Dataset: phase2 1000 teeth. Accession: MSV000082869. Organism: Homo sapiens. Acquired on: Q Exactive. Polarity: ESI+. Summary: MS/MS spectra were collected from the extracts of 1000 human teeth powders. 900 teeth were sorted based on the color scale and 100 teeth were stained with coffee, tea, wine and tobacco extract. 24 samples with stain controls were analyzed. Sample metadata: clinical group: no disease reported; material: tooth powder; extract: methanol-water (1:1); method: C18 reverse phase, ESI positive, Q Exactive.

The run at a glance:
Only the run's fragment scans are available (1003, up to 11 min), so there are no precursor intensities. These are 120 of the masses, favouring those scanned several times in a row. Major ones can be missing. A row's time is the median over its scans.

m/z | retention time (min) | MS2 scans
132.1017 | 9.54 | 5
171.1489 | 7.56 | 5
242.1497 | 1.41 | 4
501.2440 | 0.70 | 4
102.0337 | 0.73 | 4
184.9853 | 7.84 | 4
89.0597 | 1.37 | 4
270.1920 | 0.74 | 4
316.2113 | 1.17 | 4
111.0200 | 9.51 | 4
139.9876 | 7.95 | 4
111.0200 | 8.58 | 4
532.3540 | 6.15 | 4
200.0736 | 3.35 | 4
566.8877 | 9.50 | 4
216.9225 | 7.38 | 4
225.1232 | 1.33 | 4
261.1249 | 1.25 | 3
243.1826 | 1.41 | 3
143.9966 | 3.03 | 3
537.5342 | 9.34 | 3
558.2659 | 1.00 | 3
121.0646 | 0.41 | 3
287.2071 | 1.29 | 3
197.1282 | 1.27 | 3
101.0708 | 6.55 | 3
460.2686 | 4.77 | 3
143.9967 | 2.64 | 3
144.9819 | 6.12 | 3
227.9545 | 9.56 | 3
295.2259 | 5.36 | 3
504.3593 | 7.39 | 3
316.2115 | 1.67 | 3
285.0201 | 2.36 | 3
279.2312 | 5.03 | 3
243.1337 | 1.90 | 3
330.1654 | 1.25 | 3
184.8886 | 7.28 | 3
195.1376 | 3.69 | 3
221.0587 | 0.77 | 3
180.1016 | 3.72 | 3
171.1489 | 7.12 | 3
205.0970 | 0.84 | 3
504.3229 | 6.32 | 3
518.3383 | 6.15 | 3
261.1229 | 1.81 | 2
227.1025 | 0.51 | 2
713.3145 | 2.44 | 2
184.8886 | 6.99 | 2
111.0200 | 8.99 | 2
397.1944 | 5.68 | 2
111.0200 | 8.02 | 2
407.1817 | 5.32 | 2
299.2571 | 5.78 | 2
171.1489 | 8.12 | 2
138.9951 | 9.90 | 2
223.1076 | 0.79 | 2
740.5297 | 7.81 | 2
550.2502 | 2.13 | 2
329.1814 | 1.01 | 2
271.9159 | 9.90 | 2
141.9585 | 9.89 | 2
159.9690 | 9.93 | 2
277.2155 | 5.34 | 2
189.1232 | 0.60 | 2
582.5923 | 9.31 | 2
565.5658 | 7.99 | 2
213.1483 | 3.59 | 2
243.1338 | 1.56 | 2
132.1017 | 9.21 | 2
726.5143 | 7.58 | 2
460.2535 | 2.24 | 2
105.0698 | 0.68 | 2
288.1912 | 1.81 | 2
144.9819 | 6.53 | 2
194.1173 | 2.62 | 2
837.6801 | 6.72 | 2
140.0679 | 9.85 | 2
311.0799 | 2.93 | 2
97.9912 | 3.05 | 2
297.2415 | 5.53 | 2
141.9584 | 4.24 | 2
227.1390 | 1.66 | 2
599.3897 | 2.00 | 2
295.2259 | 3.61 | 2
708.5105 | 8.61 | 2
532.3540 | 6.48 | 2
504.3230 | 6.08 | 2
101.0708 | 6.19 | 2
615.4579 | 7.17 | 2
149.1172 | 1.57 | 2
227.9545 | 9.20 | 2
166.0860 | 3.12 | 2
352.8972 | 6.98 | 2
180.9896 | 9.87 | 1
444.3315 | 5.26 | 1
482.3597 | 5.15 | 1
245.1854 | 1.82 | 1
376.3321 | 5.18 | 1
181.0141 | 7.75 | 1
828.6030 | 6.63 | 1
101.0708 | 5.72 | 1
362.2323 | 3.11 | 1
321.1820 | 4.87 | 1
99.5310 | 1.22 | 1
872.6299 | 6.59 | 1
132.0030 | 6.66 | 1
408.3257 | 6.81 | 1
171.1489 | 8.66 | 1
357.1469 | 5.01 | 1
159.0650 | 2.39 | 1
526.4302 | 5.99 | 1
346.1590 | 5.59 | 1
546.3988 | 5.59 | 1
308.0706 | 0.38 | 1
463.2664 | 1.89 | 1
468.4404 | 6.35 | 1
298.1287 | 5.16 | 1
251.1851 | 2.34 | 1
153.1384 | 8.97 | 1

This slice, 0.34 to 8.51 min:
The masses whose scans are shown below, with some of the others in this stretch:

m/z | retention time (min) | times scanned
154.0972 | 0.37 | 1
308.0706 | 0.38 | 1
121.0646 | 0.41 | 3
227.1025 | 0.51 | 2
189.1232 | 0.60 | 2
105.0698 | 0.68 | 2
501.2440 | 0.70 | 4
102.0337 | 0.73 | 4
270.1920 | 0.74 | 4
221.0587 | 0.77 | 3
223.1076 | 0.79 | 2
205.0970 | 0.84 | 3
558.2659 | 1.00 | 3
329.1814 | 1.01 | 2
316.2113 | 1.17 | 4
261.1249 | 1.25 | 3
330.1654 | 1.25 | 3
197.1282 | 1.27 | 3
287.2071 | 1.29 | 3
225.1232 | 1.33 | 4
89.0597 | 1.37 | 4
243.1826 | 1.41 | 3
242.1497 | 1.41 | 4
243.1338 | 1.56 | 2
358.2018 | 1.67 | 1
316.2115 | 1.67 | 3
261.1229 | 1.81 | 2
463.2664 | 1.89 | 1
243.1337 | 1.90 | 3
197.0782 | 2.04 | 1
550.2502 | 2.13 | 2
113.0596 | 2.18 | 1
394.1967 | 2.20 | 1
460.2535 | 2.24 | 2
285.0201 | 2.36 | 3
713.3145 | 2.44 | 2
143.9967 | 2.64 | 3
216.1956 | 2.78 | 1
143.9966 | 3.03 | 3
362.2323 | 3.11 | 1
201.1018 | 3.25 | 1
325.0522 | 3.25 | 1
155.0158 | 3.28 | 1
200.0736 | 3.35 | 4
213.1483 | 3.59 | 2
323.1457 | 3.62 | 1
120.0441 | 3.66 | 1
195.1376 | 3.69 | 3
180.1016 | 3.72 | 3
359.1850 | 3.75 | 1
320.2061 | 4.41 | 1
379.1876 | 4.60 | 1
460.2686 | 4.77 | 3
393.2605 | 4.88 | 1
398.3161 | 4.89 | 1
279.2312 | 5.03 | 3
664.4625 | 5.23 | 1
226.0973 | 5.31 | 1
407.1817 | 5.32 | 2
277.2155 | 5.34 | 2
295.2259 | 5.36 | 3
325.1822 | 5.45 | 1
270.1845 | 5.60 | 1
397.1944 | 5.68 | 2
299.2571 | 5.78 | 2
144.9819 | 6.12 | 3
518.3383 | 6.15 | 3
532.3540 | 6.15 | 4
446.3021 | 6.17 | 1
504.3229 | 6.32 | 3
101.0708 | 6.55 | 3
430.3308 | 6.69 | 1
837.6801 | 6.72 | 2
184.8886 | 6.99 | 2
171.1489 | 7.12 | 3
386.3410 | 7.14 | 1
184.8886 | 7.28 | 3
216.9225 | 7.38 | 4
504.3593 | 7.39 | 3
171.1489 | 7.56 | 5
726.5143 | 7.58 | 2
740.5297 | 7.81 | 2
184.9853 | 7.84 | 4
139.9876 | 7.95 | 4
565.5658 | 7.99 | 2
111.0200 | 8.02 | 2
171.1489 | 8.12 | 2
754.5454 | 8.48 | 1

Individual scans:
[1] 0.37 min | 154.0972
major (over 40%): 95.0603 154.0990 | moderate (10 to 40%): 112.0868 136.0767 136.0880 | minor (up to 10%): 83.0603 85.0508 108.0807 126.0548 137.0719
Neutral losses: H2O to 136.0880, C2H2O to 112.0868. Tentative formulas, best first: C7H12N3O+, score 0.91. If right, neutral C7H11N3O, [M+H]+. Under C7H12N3O+: fragment formulas: 112.0868 C5H10N3+, 95.0603 C5H7N2+. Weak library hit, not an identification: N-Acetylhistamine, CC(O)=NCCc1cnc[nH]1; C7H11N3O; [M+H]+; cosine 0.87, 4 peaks.

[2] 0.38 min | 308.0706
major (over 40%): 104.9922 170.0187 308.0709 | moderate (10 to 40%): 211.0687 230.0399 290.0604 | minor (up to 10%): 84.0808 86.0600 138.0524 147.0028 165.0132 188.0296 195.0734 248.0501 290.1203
Neutral losses: H2O to 290.0604, C8H13NO5 to 104.9922. Tentative formulas, best first: C9H14N3O9+, score 0.25.

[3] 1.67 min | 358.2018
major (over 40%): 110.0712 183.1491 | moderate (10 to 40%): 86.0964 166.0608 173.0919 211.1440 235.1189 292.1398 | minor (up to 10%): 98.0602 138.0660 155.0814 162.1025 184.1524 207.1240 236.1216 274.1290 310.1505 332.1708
By mass alone: 162.1025 C9H12N3+, 155.0814 C7H11N2O2+, 138.0660 C6H8N3O+, 110.0712 C5H8N3+, 98.0602 C5H8NO+, 86.0964 C5H12N+. Commonly read as 110.0712 (histidine immonium), 86.0964 (leucine or isoleucine immonium), though other structures fit.

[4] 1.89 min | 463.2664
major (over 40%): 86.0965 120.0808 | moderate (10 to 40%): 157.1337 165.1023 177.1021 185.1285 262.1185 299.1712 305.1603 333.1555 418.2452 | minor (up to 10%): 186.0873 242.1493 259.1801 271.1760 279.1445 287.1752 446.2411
Ion formula probably C22H35N6O5+. Confidence 0.86. Likely class: Carboxylic acids and derivatives.
Peak formulas, by exact mass:
  446.2411: C22H32N5O5+ loss of NH3
  418.2452: C21H32N5O4+ loss of CH3NO
  333.1555: C16H21N4O4+ loss of C6H14N2O
  305.1603: C15H21N4O3+ loss of C7H14N2O2
  299.1712: C13H23N4O4+ loss of C9H12N2O
  287.1752: C17H23N2O2+ loss of C5H12N4O3
  279.1445: C13H19N4O3+ loss of C9H16N2O2
  271.1760: C12H23N4O3+ loss of C10H12N2O2
  262.1185: C13H16N3O3+
  259.1801: C16H23N2O+
  242.1493: C11H20N3O3+
  186.0873: C7H12N3O3+
  185.1285: C9H17N2O2+
  177.1021: C10H13N2O+
  165.1023: C9H13N2O+
  157.1337: C8H17N2O+
  120.0808: C8H10N+
  86.0965: C5H12N+

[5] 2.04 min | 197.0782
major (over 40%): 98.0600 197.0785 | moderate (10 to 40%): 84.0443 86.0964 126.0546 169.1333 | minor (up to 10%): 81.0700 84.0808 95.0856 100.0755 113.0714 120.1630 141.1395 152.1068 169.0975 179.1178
Not annotated.

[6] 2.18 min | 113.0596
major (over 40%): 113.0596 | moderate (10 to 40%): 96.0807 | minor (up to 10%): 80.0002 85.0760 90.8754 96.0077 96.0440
Likely formula C6H8O2 ([M+H]+, ion C6H9O2+).

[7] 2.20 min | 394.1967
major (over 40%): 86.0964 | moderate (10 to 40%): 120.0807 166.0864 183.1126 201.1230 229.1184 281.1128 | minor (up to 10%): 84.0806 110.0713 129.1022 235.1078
Likely formula C19H27N3O6 ([M+H]+, ion C19H28N3O6+). Confidence 1.00.
Peak formulas, by exact mass:
  281.1128: C13H17N2O5+ loss of C6H11NO
  235.1078: C12H15N2O3+ loss of C7H13NO3
  229.1184: C10H17N2O4+ loss of C9H11NO2
  201.1230: C9H17N2O3+ loss of C10H11NO3
  183.1126: C9H15N2O2+
  166.0864: C9H12NO2+
  129.1022: C6H13N2O+
  120.0807: C8H10N+
  110.0713: C5H8N3+
  86.0964: C5H12N+
  84.0806: C5H10N+

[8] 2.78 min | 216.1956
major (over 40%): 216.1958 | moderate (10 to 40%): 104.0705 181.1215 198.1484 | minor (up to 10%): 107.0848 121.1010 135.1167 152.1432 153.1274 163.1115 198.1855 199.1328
Ion formula probably C12H26NO2+.

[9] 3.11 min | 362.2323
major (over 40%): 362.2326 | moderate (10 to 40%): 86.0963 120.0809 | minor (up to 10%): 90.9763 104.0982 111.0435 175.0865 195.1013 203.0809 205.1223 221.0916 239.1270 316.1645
Ion formula probably C21H32NO4+. Confidence 0.55.
Peak formulas, by exact mass:
  362.2326: precursor
  239.1270: C13H19O4+ loss of C8H13N
  205.1223: C13H17O2+ loss of C8H15NO2
  195.1013: C11H15O3+ loss of C10H17NO
  120.0809: C8H10N+
  111.0435: C6H7O2+
  86.0963: C5H12N+

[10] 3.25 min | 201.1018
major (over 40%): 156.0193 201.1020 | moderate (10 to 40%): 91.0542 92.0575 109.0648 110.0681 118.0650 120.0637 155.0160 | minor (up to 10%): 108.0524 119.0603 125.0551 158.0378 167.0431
Composition C12H13N2O+; not identified further. A better scan would help confirm this. Some main peaks are unassigned, so the spectrum may be mixed.

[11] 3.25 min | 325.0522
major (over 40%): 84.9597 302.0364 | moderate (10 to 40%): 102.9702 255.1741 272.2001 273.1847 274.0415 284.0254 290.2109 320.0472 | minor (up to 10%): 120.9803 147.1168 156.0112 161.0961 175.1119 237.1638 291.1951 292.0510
Unassigned.

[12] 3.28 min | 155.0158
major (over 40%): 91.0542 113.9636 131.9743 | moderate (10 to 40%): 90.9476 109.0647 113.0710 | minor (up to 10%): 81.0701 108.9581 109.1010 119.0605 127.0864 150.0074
Composition C7H7O2S+; not identified further. Some main peaks are unassigned, so the spectrum may be mixed.

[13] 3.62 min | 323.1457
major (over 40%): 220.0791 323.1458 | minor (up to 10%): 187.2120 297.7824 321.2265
Composition C15H24NaO6+; not identified further. Another ion of the same compound would help confirm this.

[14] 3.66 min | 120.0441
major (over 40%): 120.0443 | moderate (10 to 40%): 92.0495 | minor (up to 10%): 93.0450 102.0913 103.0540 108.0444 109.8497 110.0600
[M+H-H2O]+ of C7H7NO2, probably 4-aminobenzoic acid, Nc1ccc(C(=O)O)cc1. Confidence 0.87. Likely class: Benzene and substituted derivatives.
Possible structures for C7H7NO2 [M+H-H2O]+ (probability):
  4-aminobenzoic acid, Nc1ccc(C(=O)O)cc1, p=87%
  not listed, p=13%
Peak formulas, by exact mass:
  120.0443: precursor
  92.0495: C6H6N+ loss of CO

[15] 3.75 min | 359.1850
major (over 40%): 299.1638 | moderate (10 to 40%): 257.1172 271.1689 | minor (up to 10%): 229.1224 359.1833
Composition C21H27O5+; not identified further. Confidence 0.99. Likely class: Prenol lipids.
Peak formulas, by exact mass:
  359.1833: precursor
  299.1638: C19H23O3+ loss of C2H4O2
  271.1689: C18H23O2+ loss of C3H4O3
  257.1172: C16H17O3+ loss of C5H10O2
  229.1224: C15H17O2+ loss of C6H10O3

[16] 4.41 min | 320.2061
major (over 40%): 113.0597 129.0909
Ion formula probably C15H30NO6+. Confidence 0.88.
Peak formulas, by exact mass:
  129.0909: C7H13O2+ loss of C8H17NO4
  113.0597: C6H9O2+

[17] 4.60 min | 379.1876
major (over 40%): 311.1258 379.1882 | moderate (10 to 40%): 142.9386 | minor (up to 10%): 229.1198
Ion formula probably C22H28NaO4+. A better scan would help confirm this. Confidence 0.70.
Peak formulas, by exact mass:
  379.1882: precursor
  311.1258: C17H20NaO4+ loss of C5H8
  229.1198: C13H18NaO2+ loss of C9H10O2

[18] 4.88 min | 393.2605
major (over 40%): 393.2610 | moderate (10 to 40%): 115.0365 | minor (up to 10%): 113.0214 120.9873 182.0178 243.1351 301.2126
Likely formula C21H38O5 ([M+Na]+, ion C21H38NaO5+). Confidence 0.88. Likely class: Fatty Acyls. A better scan would help confirm this.
Possible structures for C21H38O5 [M+Na]+ (probability):
  2-(2,3-dihydroxypropoxy)octadeca-9,12-dienoic acid, CCCCCC=CCC=CCCCCCCC(OCC(O)CO)C(=O)O, p=10%
  3-(2,3-dihydroxypropoxy)octadeca-9,12-dienoic acid, CCCCCC=CCC=CCCCCCC(CC(=O)O)OCC(O)CO, p=6%
  2,3-dihydroxypropyl (9Z,12Z)-octadeca-9,12-dieneperoxoate, CCCCCC=CCC=CCCCCCCCC(=O)OOCC(O)CO, p=4%
  not listed, p=80%
Peak formulas, by exact mass:
  393.2610: precursor
  301.2126: C18H30NaO2+ loss of C3H8O3
  115.0365: C3H8NaO3+
  113.0214: C3H6NaO3+

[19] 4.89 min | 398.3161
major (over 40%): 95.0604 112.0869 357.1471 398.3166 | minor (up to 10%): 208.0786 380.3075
Likely formula C25H39N3O ([M+H]+, ion C25H40N3O+). Confidence 0.95. Likely class: Fatty Acyls.
Peak formulas, by exact mass:
  398.3166: precursor
  380.3075: C25H38N3+ loss of H2O
  112.0869: C5H10N3+
  95.0604: C5H7N2+

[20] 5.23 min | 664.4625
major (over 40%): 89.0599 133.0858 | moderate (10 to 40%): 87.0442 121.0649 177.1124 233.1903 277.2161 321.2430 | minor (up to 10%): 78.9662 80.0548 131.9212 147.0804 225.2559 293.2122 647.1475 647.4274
Likely formula C34H62O11 ([M+NH4]+, ion C34H66NO11+). Confidence 0.77.
Possible structures for C34H62O11 [M+NH4]+ (probability):
  Oxtoxynol-10, CC(C)(C)CC(C)(C)c1ccc(OCCOCCOCCOCCOCCOCCOCCOCCOCCOCCO)cc1, p=28%
  CCCCCCCCc1ccc(OCCOCCOCCOCCOCCOCCOCCOCCOCCOCCO)cc1, p=10%
  not listed, p=62%
Peak formulas, by exact mass:
  321.2430: C20H33O3+
  293.2122: C18H29O3+
  277.2161: C18H29O2+
  233.1903: C16H25O+
  177.1124: C8H17O4+
  147.0804: C10H11O+
  133.0858: C6H13O3+
  121.0649: C8H9O+
  89.0599: C4H9O2+
  87.0442: C4H7O2+

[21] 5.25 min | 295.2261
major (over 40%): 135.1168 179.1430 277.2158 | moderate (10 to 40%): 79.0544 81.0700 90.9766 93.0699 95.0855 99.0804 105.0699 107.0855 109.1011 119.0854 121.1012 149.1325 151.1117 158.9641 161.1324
FA 18:3;O, C18H30O3, [M+H]+ (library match). (fatty acid).
Peak formulas, by exact mass:
  277.2158: C18H29O2+ loss of H2O
  179.1430: C12H19O+ loss of C6H12O2
  161.1324: C12H17+ loss of C6H14O3
  151.1117: C10H15O+ loss of C8H16O2
  149.1325: C11H17+ loss of C7H14O3
  135.1168: C10H15+ loss of C8H16O3
  121.1012: C9H13+ loss of C9H18O3
  119.0854: C9H11+ loss of C9H20O3
  109.1011: C8H13+ loss of C10H18O3
  107.0855: C8H11+ loss of C10H20O3
  105.0699: C8H9+ loss of C10H22O3
  99.0804: C6H11O+ loss of C12H20O2
  95.0855: C7H11+
  93.0699: C7H9+
  81.0700: C6H9+
  79.0544: C6H7+

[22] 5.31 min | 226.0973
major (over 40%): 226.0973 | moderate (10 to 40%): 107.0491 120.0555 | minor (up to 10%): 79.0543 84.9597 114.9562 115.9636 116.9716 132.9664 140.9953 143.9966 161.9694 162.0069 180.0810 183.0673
[M+H]+ of C13H11N3O, probably Drometrizole, Cc1ccc(O)c(-n2nc3ccccc3n2)c1. Confidence 0.81. Likely class: Azoles. A better scan would help confirm this.
Possible structures for C13H11N3O [M+H]+ (probability):
  Drometrizole, Cc1ccc(O)c(-n2nc3ccccc3n2)c1, p=81%
  3-(benzotriazol-2-yl)-4-methylphenol, Cc1ccc(O)cc1-n1nc2ccccc2n1, p=3%
  not listed, p=16%
Peak formulas, by exact mass:
  226.0973: precursor
  183.0673: C12H9NO+•
  120.0555: C6H6N3+ from *n1nc2ccccc2n1
  107.0491: C7H7O+ from *c1cc(C)ccc1O
  79.0543: C6H7+ loss of C7H5N3O

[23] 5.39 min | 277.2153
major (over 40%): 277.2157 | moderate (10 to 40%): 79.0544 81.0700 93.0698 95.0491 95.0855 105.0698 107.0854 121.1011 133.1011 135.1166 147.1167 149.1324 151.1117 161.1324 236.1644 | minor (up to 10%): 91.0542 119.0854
Elutes with scan 21, and together they fit one molecule, C18H30O3, as [M+H]+ there and [M+H-H2O]+ here. The ion is then C18H29O2+.
Peak formulas, by exact mass:
  277.2157: precursor
  161.1324: C12H17+ loss of C6H12O2
  151.1117: C10H15O+ loss of C8H14O
  149.1324: C11H17+ loss of C7H12O2
  147.1167: C11H15+ loss of C7H14O2
  135.1166: C10H15+ loss of C8H14O2
  133.1011: C10H13+ loss of C8H16O2
  121.1011: C9H13+ loss of C9H16O2
  119.0854: C9H11+ loss of C9H18O2
  107.0854: C8H11+ loss of C10H18O2
  105.0698: C8H9+ loss of C10H20O2
  95.0855: C7H11+ loss of C11H18O2
  95.0491: C6H7O+ loss of C12H22O
  93.0698: C7H9+ loss of C11H20O2
  91.0542: C7H7+ loss of C11H22O2
  81.0700: C6H9+ loss of C12H20O2
  79.0544: C6H7+ loss of C12H22O2

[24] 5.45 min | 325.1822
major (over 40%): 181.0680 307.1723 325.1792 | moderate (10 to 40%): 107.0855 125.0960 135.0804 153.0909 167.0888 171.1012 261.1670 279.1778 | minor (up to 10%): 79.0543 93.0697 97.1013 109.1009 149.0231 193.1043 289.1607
Neutral losses: H2O to 307.1723, CH2O2 to 279.1778, CH2O2 + H2O to 261.1670. Tentative formulas, best first: C18H29O3S+, score 0.89. Under C18H29O3S+: peaks explained: 307.1723 C18H27O2S+, 289.1607 C18H25OS+, 279.1778 C17H27OS+, 261.1670 C17H25S+, 193.1043 C12H17S+, 181.0680 C10H13OS+, 171.1012 C9H15O3+, 167.0888 C10H15S+, 153.0909 C9H13O2+, 149.0231 C8H5O3+, 135.0804 C9H11O+, 125.0960 C8H13O+, 109.1009 C8H13+, 107.0855 C8H11+, 97.1013 C7H13+, 93.0697 C7H9+, 79.0543 C6H7+.

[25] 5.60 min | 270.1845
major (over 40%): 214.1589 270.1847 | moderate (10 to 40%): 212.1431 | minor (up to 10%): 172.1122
Likely formula C18H23NO ([M+H]+, ion C18H24NO+). Confidence 0.88. Likely class: Indoles and derivatives.
Peak formulas, by exact mass:
  270.1847: precursor
  214.1589: C15H20N+ loss of C3H4O
  212.1431: C15H18N+ loss of C3H6O
  172.1122: C12H14N+ loss of C6H10O

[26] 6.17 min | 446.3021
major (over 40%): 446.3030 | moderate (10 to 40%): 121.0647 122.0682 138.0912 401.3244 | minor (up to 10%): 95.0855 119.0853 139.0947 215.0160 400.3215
Likely formula C28H41NO2 ([M+Na]+, ion C28H41NNaO2+). Confidence 0.75.
Peak formulas, by exact mass:
  446.3030: precursor
  138.0912: C8H12NO+
  121.0647: C8H9O+
  119.0853: C9H11+
  95.0855: C7H11+

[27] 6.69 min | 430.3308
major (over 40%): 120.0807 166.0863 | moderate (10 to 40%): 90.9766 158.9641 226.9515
Tentatively the lipid FA 18:1 amide of phenylalanine (C27H43NO3, [M+H]+). Confidence 0.51.
Peak formulas, by exact mass:
  166.0863: C9H12NO2+
  120.0807: C8H10N+

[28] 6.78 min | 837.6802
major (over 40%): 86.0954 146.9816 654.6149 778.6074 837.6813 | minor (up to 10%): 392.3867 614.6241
Probably SM 42:1;O2, C47H95N2O6P, as [M+Na]+. Confidence 0.84.
Peak formulas, by exact mass:
  837.6813: precursor
  778.6074: C44H86NNaO6P+ loss of C3H9N
  146.9816: C2H5NaO4P+
  86.0954: C5H12N+

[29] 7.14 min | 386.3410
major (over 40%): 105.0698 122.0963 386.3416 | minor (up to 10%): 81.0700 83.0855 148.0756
Tentatively the lipid FA 18:1 amide of phenethylamine (C26H43NO, [M+H]+). Confidence 0.54.
Peak formulas, by exact mass:
  386.3416: precursor
  148.0756: C9H10NO+
  122.0963: C8H12N+
  105.0698: C8H9+

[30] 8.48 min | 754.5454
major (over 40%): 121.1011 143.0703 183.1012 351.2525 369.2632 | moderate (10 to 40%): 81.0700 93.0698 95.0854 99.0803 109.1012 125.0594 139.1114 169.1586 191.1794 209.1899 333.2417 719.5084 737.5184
Ion formula probably C42H76NO10+. Confidence 0.90.
Peak formulas, by exact mass:
  737.5184: C42H73O10+ loss of NH3
  719.5084: C42H71O9+ loss of H2O + NH3
  369.2632: C21H37O5+
  351.2525: C21H35O4+
  333.2417: C21H33O3+
  209.1899: C14H25O+
  191.1794: C14H23+
  183.1012: C10H15O3+
  169.1586: C11H21O+
  143.0703: C7H11O3+
  139.1114: C9H15O+
  125.0594: C7H9O2+
  121.1011: C9H13+
  109.1012: C8H13+
  99.0803: C6H11O+
  95.0854: C7H11+
  93.0698: C7H9+
  81.0700: C6H9+

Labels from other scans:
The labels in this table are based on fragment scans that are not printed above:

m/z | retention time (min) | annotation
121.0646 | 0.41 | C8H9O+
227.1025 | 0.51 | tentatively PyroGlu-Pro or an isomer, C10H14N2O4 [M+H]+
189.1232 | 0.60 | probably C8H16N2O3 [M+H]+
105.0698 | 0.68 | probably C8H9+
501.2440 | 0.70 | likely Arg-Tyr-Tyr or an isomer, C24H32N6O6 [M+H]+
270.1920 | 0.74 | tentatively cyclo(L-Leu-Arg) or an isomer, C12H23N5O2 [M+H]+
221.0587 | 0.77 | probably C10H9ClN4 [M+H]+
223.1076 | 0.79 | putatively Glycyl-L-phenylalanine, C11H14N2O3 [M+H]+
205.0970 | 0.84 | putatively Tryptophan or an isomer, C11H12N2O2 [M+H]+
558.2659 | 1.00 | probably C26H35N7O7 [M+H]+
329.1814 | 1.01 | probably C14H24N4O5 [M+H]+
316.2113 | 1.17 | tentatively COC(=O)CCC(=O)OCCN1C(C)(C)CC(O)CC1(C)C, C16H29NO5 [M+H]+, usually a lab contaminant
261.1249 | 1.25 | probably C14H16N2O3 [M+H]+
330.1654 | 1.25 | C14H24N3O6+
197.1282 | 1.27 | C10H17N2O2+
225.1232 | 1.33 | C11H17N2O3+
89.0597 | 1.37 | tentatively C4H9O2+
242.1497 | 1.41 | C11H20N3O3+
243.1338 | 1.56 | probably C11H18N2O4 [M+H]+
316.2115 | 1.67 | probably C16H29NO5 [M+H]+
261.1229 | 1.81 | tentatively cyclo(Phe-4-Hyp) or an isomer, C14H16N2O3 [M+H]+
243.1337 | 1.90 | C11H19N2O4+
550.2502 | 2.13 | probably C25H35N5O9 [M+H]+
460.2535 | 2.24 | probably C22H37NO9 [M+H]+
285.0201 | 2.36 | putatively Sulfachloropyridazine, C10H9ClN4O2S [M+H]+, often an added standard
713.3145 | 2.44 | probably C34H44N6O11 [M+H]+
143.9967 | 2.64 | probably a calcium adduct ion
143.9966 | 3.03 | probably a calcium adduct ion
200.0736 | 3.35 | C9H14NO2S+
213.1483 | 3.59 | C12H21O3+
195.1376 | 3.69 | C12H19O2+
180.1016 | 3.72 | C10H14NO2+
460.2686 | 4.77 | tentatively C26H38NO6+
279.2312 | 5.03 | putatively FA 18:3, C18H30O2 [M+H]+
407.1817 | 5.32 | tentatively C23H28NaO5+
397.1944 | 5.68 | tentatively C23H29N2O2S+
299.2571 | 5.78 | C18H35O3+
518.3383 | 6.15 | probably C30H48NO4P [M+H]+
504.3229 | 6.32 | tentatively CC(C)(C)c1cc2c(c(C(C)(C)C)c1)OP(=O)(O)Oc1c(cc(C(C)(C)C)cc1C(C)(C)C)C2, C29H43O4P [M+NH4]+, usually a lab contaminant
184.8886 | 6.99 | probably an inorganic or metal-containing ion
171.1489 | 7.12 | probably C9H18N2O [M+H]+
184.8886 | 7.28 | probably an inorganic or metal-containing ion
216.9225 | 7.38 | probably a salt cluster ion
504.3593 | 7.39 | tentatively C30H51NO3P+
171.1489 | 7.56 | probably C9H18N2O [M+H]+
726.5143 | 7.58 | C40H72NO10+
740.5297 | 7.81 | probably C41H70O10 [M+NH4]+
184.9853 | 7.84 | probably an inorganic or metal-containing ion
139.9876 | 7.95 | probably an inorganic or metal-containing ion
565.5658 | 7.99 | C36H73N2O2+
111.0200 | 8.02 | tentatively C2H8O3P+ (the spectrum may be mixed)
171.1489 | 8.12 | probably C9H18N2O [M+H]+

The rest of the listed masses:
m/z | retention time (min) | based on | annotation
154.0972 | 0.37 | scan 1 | unknown
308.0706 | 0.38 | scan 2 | unknown
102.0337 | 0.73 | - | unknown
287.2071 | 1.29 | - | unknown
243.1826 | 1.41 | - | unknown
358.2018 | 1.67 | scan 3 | unknown
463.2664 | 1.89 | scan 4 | tentatively C22H35N6O5+
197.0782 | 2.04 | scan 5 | unknown
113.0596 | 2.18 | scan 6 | probably C6H8O2 [M+H]+
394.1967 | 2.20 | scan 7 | probably C19H27N3O6 [M+H]+
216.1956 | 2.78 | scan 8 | tentatively C12H26NO2+
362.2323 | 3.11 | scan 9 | tentatively C21H32NO4+
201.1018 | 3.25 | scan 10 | probably C12H13N2O+ (the spectrum may be mixed)
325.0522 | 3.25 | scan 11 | unknown
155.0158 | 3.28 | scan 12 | probably C7H7O2S+ (the spectrum may be mixed)
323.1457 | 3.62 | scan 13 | probably C15H24NaO6+
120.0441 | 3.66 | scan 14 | likely 4-aminobenzoic acid, C7H7NO2 [M+H-H2O]+
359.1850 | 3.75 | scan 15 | C21H27O5+
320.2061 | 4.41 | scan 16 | tentatively C15H30NO6+
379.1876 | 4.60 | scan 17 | tentatively C22H28NaO4+
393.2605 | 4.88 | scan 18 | probably C21H38O5 [M+Na]+
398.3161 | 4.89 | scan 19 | probably C25H39N3O [M+H]+
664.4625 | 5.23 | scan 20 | probably C34H62O11 [M+NH4]+, in a PEG-type series, so probably a contaminant
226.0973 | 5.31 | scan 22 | likely Drometrizole, C13H11N3O [M+H]+, usually a lab contaminant
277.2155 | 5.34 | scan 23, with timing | probably [M+H-H2O]+ of the molecule that gives 295.2259 (putatively FA 18:3;O)
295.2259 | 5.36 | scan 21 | putatively FA 18:3;O, C18H30O3 [M+H]+
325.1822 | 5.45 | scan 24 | unknown
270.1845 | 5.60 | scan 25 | probably C18H23NO [M+H]+
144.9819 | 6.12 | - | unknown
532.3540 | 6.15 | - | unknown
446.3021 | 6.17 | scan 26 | probably C28H41NO2 [M+Na]+
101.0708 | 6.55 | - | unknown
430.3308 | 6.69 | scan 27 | tentatively FA 18:1 amide of phenylalanine, C27H43NO3 [M+H]+
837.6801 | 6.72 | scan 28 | likely SM 42:1;O2, C47H95N2O6P [M+Na]+
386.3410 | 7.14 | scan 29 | tentatively FA 18:1 amide of phenethylamine, C26H43NO [M+H]+
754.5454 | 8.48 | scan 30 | tentatively C42H76NO10+

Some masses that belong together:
- At 5.36 min, 2 masses probably come from one molecule, putatively FA 18:3;O (C18H30O3): 295.2259 [M+H]+ and 277.2155 [M+H-H2O]+.